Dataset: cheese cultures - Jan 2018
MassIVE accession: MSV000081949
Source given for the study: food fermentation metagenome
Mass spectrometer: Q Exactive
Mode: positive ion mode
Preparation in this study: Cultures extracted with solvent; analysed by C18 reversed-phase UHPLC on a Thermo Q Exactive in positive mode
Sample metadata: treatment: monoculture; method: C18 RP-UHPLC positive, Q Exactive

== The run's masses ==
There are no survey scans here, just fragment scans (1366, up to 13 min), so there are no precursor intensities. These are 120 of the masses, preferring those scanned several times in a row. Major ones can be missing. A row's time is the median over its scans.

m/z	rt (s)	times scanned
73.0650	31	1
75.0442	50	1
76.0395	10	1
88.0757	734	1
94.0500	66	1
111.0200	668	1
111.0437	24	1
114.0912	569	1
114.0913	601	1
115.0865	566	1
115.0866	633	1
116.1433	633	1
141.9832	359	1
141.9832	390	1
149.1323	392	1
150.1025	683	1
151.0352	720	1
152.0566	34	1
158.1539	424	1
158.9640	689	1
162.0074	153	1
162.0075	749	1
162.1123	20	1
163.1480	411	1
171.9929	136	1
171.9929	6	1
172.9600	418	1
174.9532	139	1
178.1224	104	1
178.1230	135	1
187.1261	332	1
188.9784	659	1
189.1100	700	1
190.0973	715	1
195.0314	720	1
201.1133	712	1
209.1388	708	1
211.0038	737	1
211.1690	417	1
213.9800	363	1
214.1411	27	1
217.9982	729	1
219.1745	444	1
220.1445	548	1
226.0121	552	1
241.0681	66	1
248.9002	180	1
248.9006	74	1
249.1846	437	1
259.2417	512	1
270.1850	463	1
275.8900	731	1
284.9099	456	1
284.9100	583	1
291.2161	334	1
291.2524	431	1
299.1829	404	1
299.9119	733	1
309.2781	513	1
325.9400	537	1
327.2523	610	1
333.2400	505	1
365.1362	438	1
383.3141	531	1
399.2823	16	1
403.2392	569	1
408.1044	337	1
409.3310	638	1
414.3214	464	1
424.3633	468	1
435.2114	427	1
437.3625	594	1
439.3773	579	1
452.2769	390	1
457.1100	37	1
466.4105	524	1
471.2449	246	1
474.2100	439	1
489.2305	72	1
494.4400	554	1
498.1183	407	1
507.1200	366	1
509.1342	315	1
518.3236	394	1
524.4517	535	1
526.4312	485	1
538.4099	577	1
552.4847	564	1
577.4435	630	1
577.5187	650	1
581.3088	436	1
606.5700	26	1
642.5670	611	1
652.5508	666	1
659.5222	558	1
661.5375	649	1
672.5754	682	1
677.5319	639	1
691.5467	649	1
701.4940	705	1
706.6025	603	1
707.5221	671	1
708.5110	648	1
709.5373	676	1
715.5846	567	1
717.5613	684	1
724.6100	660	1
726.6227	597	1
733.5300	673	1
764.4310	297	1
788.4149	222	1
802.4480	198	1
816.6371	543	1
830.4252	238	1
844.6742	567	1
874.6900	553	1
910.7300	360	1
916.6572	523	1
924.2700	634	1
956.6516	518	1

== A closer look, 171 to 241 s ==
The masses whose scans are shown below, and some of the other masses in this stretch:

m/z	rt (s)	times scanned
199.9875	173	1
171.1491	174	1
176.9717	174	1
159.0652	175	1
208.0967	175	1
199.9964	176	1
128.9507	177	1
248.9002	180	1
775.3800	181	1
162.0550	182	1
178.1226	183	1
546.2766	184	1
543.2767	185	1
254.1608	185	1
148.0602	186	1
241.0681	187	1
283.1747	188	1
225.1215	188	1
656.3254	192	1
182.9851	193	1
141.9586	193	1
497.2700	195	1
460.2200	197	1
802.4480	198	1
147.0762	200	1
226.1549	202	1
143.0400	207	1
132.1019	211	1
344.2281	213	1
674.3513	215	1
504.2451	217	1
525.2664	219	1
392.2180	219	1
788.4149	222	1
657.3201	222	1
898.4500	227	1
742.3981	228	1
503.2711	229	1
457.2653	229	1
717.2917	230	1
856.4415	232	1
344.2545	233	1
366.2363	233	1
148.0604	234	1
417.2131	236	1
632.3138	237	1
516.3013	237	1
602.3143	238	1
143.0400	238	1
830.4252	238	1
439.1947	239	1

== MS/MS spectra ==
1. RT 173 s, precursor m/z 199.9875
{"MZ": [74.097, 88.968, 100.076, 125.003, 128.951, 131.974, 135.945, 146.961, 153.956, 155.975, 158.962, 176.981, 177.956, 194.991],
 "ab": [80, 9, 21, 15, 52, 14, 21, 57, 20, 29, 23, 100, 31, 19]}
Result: Likely inorganic or metal-containing ion. Estimated probability 0.80.

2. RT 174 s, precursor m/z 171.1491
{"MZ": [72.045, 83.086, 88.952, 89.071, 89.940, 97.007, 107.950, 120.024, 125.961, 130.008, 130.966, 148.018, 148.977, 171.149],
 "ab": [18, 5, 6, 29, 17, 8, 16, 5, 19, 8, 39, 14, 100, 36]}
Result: Fragments: 89.071 C3H9N2O+, 83.086 C6H11+, 72.045 C3H6NO+. Tentative composition C9H19N2O+. Some main peaks are unassigned, so the spectrum may be mixed.

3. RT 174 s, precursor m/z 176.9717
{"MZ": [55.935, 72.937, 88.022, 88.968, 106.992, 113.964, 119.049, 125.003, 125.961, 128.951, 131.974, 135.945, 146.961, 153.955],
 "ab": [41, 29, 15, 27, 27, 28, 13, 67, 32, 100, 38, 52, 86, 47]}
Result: Likely inorganic or metal-containing ion. Estimated probability 0.80.

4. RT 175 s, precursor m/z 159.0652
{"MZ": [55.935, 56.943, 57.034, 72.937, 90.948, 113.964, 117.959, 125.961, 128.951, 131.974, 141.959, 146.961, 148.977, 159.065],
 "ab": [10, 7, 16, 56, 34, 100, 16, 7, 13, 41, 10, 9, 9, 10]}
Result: Tentative composition C7H11O4+. The call may need more than this one scan. Some main peaks are unassigned, so the spectrum may be mixed.

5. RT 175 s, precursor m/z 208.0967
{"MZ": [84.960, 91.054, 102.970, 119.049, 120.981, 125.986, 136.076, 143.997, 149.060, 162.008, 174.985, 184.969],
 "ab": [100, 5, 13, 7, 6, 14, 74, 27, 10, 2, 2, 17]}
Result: Tentative composition C11H14NO3+. Another ion of the same compound would help confirm this. Some main peaks are unassigned, so the spectrum may be mixed.

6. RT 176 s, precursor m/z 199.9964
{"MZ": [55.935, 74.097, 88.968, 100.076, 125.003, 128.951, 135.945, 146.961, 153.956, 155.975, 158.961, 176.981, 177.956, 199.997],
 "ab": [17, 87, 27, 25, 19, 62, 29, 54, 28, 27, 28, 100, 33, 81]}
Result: Likely inorganic or metal-containing ion. Estimated probability 0.80.

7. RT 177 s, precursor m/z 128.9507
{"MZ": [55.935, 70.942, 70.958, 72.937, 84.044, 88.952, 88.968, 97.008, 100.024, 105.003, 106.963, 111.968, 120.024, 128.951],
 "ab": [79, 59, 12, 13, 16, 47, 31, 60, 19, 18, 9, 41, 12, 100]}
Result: Likely inorganic or metal-containing ion. Estimated probability 0.80.

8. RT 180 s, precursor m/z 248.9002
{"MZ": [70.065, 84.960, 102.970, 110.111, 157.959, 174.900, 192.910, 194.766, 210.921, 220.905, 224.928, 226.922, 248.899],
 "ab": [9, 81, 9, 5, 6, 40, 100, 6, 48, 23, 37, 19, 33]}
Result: Likely inorganic or metal-containing ion. Estimated probability 0.80.

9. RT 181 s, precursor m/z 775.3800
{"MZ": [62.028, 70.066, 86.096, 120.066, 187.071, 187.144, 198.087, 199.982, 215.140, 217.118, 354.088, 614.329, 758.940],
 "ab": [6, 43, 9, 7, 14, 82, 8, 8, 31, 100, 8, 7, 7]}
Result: Tentative composition C32H55N8O14+. Estimated probability 0.64.

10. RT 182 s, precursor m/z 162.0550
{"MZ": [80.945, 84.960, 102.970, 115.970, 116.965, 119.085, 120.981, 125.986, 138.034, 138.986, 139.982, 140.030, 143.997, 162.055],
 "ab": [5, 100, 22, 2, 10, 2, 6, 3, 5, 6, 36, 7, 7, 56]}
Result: Likely metal adduct ion. Estimated probability 0.53.

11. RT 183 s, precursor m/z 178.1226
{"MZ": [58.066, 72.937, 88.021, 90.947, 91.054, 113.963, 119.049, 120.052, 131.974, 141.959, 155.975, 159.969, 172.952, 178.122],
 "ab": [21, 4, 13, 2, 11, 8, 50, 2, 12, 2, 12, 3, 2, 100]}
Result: Precursor loses C3H9N to 119.049. The ion is C11H16NO+. This scan alone may not settle the call. Estimated probability 0.98.

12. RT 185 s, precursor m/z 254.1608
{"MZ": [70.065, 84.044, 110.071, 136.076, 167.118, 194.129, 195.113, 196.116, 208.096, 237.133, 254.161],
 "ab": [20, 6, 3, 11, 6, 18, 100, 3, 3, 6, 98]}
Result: Tentatively Verpacamide A, NC(N)=NCCCC1NC(=O)C2CCCN2C1=O or a related isomer (C11H19N5O2, [M+H]+). Estimated probability 0.58. Likely class: Carboxylic acids and derivatives.

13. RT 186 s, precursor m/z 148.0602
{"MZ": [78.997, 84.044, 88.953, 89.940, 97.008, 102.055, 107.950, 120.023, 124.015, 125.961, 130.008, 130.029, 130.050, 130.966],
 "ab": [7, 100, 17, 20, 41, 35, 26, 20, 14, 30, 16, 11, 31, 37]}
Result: Precursor loses H2O to 130.050, CH2O2 to 102.055, CH2O2 + H2O to 84.044. Fragment formulas: 130.050 C5H8NO3+, 102.055 C4H8NO2+, 84.044 C4H6NO+. [M+H]+ of C5H9NO4; best candidate, uncertain: glutamic acid, NC(CCC(=O)O)C(=O)O. Some main peaks are unassigned, so the spectrum may be mixed.

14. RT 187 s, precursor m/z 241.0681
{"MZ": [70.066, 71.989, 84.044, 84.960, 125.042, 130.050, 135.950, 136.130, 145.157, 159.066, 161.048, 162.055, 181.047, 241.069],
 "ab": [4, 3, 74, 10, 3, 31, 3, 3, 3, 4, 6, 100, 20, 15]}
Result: Precursor loses C2H4O2 to 181.047. The ion is C9H14NaO6+. This scan alone may not settle the call. Some main peaks are unassigned, so the spectrum may be mixed.

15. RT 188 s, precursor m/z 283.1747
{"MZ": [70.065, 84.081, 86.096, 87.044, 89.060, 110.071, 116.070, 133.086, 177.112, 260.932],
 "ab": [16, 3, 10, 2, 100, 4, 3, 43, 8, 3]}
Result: Fragments with one fitting formula: 133.086 C6H13O3+, 89.060 C4H9O2+, 86.096 C5H12N+, 70.065 C4H8N+.

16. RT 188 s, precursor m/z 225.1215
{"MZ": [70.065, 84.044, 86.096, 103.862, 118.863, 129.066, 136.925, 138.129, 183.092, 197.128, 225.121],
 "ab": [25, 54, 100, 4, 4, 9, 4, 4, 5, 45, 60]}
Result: Fragments with one fitting formula: 129.066 C5H9N2O2+, 86.096 C5H12N+, 84.044 C4H6NO+, 70.065 C4H8N+.

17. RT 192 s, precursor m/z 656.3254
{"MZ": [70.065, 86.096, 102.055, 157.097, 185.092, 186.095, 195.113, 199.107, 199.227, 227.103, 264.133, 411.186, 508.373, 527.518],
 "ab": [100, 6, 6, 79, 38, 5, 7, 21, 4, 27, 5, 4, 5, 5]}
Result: Fragment formulas: 157.097 C7H13N2O2+, 70.065 C4H8N+. Tentatively CCC(C)C(NC(=O)C(CCC(=O)O)NC(=O)C1CCCN1C(=O)C1CCCN1C(=O)C(N)CO)C(=O)NC(CC(N)=O)C(=O)O or a related isomer (C28H45N7O11, [M+H]+). Estimated probability 0.52. Likely class: Polypeptides.
Structure candidates for C28H45N7O11 [M+H]+, most likely first:
CCC(C)C(NC(=O)C(CCC(=O)O)NC(=O)C1CCCN1C(=O)C1CCCN1C(=O)C(N)CO)C(=O)NC(CC(N)=O)C(=O)O 18%
CC(C)CC(NC(=O)C(CCC(=O)O)NC(=O)C1CCCN1C(=O)C1CCCN1C(=O)C(N)CO)C(=O)NC(CC(N)=O)C(=O)O (in silico) 3%
not listed 79%

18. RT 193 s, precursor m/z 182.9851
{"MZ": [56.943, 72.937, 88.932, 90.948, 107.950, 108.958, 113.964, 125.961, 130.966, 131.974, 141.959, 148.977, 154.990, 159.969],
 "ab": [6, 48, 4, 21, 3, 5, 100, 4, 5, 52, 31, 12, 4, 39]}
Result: Likely inorganic or metal-containing ion. Estimated probability 0.80.

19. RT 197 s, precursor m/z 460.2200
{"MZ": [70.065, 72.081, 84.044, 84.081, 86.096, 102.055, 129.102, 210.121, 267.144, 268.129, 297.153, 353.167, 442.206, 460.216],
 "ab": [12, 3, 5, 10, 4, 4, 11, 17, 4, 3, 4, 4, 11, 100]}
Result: Fragments with one fitting formula: 129.102 C6H13N2O+, 86.096 C5H12N+, 84.081 C5H10N+, 84.044 C4H6NO+, 70.065 C4H8N+.

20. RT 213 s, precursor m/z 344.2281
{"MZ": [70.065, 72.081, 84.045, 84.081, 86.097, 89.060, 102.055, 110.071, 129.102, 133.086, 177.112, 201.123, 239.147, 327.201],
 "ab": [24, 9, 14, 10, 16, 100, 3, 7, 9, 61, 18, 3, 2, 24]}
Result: Fragment formulas: 327.201 C14H31O8+, 177.112 C8H17O4+, 133.086 C6H13O3+, 89.060 C4H9O2+. The ion is C14H34NO8+. Estimated probability 1.00.

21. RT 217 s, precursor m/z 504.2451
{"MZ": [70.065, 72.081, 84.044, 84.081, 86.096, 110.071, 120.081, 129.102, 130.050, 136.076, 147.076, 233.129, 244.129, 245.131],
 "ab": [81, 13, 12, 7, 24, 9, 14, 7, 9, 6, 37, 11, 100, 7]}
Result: Fragments: 244.129 C10H18N3O4+, 70.065 C4H8N+. The ion is C24H34N5O7+. Estimated probability 1.00.

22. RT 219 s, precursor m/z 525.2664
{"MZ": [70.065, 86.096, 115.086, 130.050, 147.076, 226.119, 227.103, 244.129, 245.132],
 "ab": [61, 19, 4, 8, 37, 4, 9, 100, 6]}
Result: Fragments: 244.129 C10H18N3O4+, 227.103 C10H15N2O4+, 147.076 C5H11N2O3+, 130.050 C5H8NO3+, 86.096 C5H12N+, 70.065 C4H8N+. The ion is C23H37N6O8+. Estimated probability 0.94.

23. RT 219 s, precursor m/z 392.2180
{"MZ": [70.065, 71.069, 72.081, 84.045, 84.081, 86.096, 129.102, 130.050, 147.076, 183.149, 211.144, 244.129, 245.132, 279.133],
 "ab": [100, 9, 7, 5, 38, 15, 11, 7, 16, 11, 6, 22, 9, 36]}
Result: Fragments: 279.133 C14H19N2O4+, 244.129 C10H18N3O4+, 84.081 C5H10N+, 70.065 C4H8N+. Likely formula C20H29N3O5 ([M+H]+, ion C20H30N3O5+). Estimated probability 0.97.

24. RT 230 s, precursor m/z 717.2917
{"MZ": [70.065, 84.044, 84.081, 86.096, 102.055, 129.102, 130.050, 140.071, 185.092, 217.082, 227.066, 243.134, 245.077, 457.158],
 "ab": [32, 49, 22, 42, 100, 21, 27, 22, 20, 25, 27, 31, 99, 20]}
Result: Fragments with one fitting formula: 130.050 C5H8NO3+, 102.055 C4H8NO2+, 86.096 C5H12N+, 84.044 C4H6NO+, 70.065 C4H8N+.

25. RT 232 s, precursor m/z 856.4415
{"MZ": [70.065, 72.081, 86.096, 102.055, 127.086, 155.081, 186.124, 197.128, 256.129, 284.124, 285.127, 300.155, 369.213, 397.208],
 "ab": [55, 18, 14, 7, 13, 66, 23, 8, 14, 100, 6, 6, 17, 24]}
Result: Likely formula C37H61N9O14 ([M+H]+, ion C37H62N9O14+). Estimated probability 0.98.

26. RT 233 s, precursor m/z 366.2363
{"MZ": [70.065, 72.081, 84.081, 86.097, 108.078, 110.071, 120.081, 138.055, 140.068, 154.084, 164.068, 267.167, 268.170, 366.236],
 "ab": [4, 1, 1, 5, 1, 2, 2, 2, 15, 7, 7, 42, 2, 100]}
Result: Likely formula C17H33N3O4 ([M+Na]+, ion C17H33N3NaO4+). Estimated probability 0.96.

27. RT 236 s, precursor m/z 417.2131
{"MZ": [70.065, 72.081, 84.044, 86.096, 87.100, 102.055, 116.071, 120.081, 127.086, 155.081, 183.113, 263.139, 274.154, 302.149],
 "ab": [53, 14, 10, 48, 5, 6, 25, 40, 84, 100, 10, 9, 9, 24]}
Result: Fragment formulas: 155.081 C7H11N2O2+, 127.086 C6H11N2O+, 120.081 C8H10N+, 116.071 C5H10NO2+, 86.096 C5H12N+, 70.065 C4H8N+. Likely formula C21H28N4O5 ([M+H]+, ion C21H29N4O5+). Estimated probability 0.98.
Structure candidates for C21H28N4O5 [M+H]+, most likely first:
NCC(=O)N1CCCC1C(=O)NC(Cc1ccccc1)C(=O)N1CCCC1C(=O)O (in silico) 21%
not listed 79%

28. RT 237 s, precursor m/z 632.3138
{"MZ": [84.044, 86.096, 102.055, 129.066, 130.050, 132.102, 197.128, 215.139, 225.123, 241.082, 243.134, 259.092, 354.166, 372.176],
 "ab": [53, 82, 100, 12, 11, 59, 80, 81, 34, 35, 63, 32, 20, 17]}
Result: Assigned ions: 215.139 C10H19N2O3+, 197.128 C10H17N2O2+, 102.055 C4H8NO2+, 86.096 C5H12N+. Likely formula C27H45N5O12 ([M+H]+, ion C27H46N5O12+). Estimated probability 0.99.

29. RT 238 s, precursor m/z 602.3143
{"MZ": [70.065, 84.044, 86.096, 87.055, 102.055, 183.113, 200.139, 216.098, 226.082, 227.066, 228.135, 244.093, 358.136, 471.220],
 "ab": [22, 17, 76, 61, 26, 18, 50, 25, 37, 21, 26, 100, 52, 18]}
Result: Fragments: 244.093 C9H14N3O5+, 86.096 C5H12N+. Likely formula C25H43N7O10 ([M+H]+, ion C25H44N7O10+). Estimated probability 1.00.

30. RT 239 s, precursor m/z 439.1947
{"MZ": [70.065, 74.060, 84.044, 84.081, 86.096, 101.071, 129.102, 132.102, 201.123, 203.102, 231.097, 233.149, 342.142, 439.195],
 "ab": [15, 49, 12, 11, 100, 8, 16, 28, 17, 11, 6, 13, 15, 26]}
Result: Elutes with scan 27, and together they fit one molecule, C21H28N4O5, as [M+H]+ there and [M+Na]+ here. So this ion is probably C21H28N4NaO5+.

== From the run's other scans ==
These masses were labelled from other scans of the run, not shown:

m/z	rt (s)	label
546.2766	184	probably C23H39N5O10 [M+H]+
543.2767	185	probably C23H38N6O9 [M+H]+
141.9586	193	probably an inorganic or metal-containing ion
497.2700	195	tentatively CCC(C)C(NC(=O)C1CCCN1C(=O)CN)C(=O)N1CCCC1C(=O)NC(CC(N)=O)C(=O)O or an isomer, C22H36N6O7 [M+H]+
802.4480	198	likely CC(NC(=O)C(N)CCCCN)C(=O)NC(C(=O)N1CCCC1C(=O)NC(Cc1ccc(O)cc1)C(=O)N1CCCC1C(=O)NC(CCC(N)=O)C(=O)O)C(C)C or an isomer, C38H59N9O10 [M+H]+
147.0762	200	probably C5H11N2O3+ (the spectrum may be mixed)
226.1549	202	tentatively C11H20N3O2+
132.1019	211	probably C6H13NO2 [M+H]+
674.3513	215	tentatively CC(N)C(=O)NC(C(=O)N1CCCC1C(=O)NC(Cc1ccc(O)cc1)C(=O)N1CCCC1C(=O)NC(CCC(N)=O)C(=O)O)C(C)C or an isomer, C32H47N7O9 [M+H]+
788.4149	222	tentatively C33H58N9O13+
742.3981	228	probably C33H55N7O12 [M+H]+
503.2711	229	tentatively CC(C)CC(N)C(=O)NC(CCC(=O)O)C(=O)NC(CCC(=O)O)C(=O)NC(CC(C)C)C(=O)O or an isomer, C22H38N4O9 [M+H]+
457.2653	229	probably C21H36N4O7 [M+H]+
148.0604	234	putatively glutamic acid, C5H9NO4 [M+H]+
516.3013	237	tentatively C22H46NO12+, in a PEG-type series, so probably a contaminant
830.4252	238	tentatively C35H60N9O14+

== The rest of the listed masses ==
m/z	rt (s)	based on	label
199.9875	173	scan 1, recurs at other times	probably an inorganic or metal-containing ion (perhaps background, or a peak's tail)
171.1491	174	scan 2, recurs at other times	tentatively C9H19N2O+ (the spectrum may be mixed) (perhaps background, or a peak's tail)
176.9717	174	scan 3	probably an inorganic or metal-containing ion
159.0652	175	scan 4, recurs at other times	tentatively C7H11O4+ (the spectrum may be mixed) (perhaps background, or a peak's tail)
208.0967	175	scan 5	tentatively C11H14NO3+ (the spectrum may be mixed)
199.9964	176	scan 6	probably an inorganic or metal-containing ion
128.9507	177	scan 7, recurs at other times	probably an inorganic or metal-containing ion (perhaps background, or a peak's tail)
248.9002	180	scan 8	probably an inorganic or metal-containing ion
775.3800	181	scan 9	tentatively C32H55N8O14+
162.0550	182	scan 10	probably a metal adduct ion
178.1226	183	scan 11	probably C11H16NO+
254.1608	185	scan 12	tentatively Verpacamide A or an isomer, C11H19N5O2 [M+H]+
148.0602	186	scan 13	tentatively glutamic acid, C5H9NO4 [M+H]+ (the spectrum may be mixed)
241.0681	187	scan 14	probably C9H14NaO6+ (the spectrum may be mixed)
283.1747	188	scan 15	unknown
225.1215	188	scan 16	unknown
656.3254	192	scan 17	tentatively CCC(C)C(NC(=O)C(CCC(=O)O)NC(=O)C1CCCN1C(=O)C1CCCN1C(=O)C(N)CO)C(=O)NC(CC(N)=O)C(=O)O or an isomer, C28H45N7O11 [M+H]+
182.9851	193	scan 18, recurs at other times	probably an inorganic or metal-containing ion (perhaps background, or a peak's tail)
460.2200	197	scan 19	unknown
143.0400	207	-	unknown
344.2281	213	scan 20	C14H34NO8+
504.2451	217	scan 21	C24H34N5O7+
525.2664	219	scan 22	C23H37N6O8+
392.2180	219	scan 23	probably C20H29N3O5 [M+H]+
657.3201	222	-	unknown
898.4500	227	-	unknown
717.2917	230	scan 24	unknown
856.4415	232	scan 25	probably C37H61N9O14 [M+H]+
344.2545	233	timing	probably [M+H]+ of the molecule that gives 366.2363 (C17H33N3O4)
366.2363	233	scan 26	probably C17H33N3O4 [M+Na]+
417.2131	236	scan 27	probably C21H28N4O5 [M+H]+
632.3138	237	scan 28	probably C27H45N5O12 [M+H]+
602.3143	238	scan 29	probably C25H43N7O10 [M+H]+
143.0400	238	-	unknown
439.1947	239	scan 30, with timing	probably [M+Na]+ of the molecule that gives 417.2131 (C21H28N4O5)

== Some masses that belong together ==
- At 233 s, 2 masses probably come from one molecule, C17H33N3O4: 366.2363 [M+Na]+ and 344.2545 [M+H]+.
- At 236 s, 2 masses probably come from one molecule, C21H28N4O5: 417.2131 [M+H]+ and 439.1947 [M+Na]+.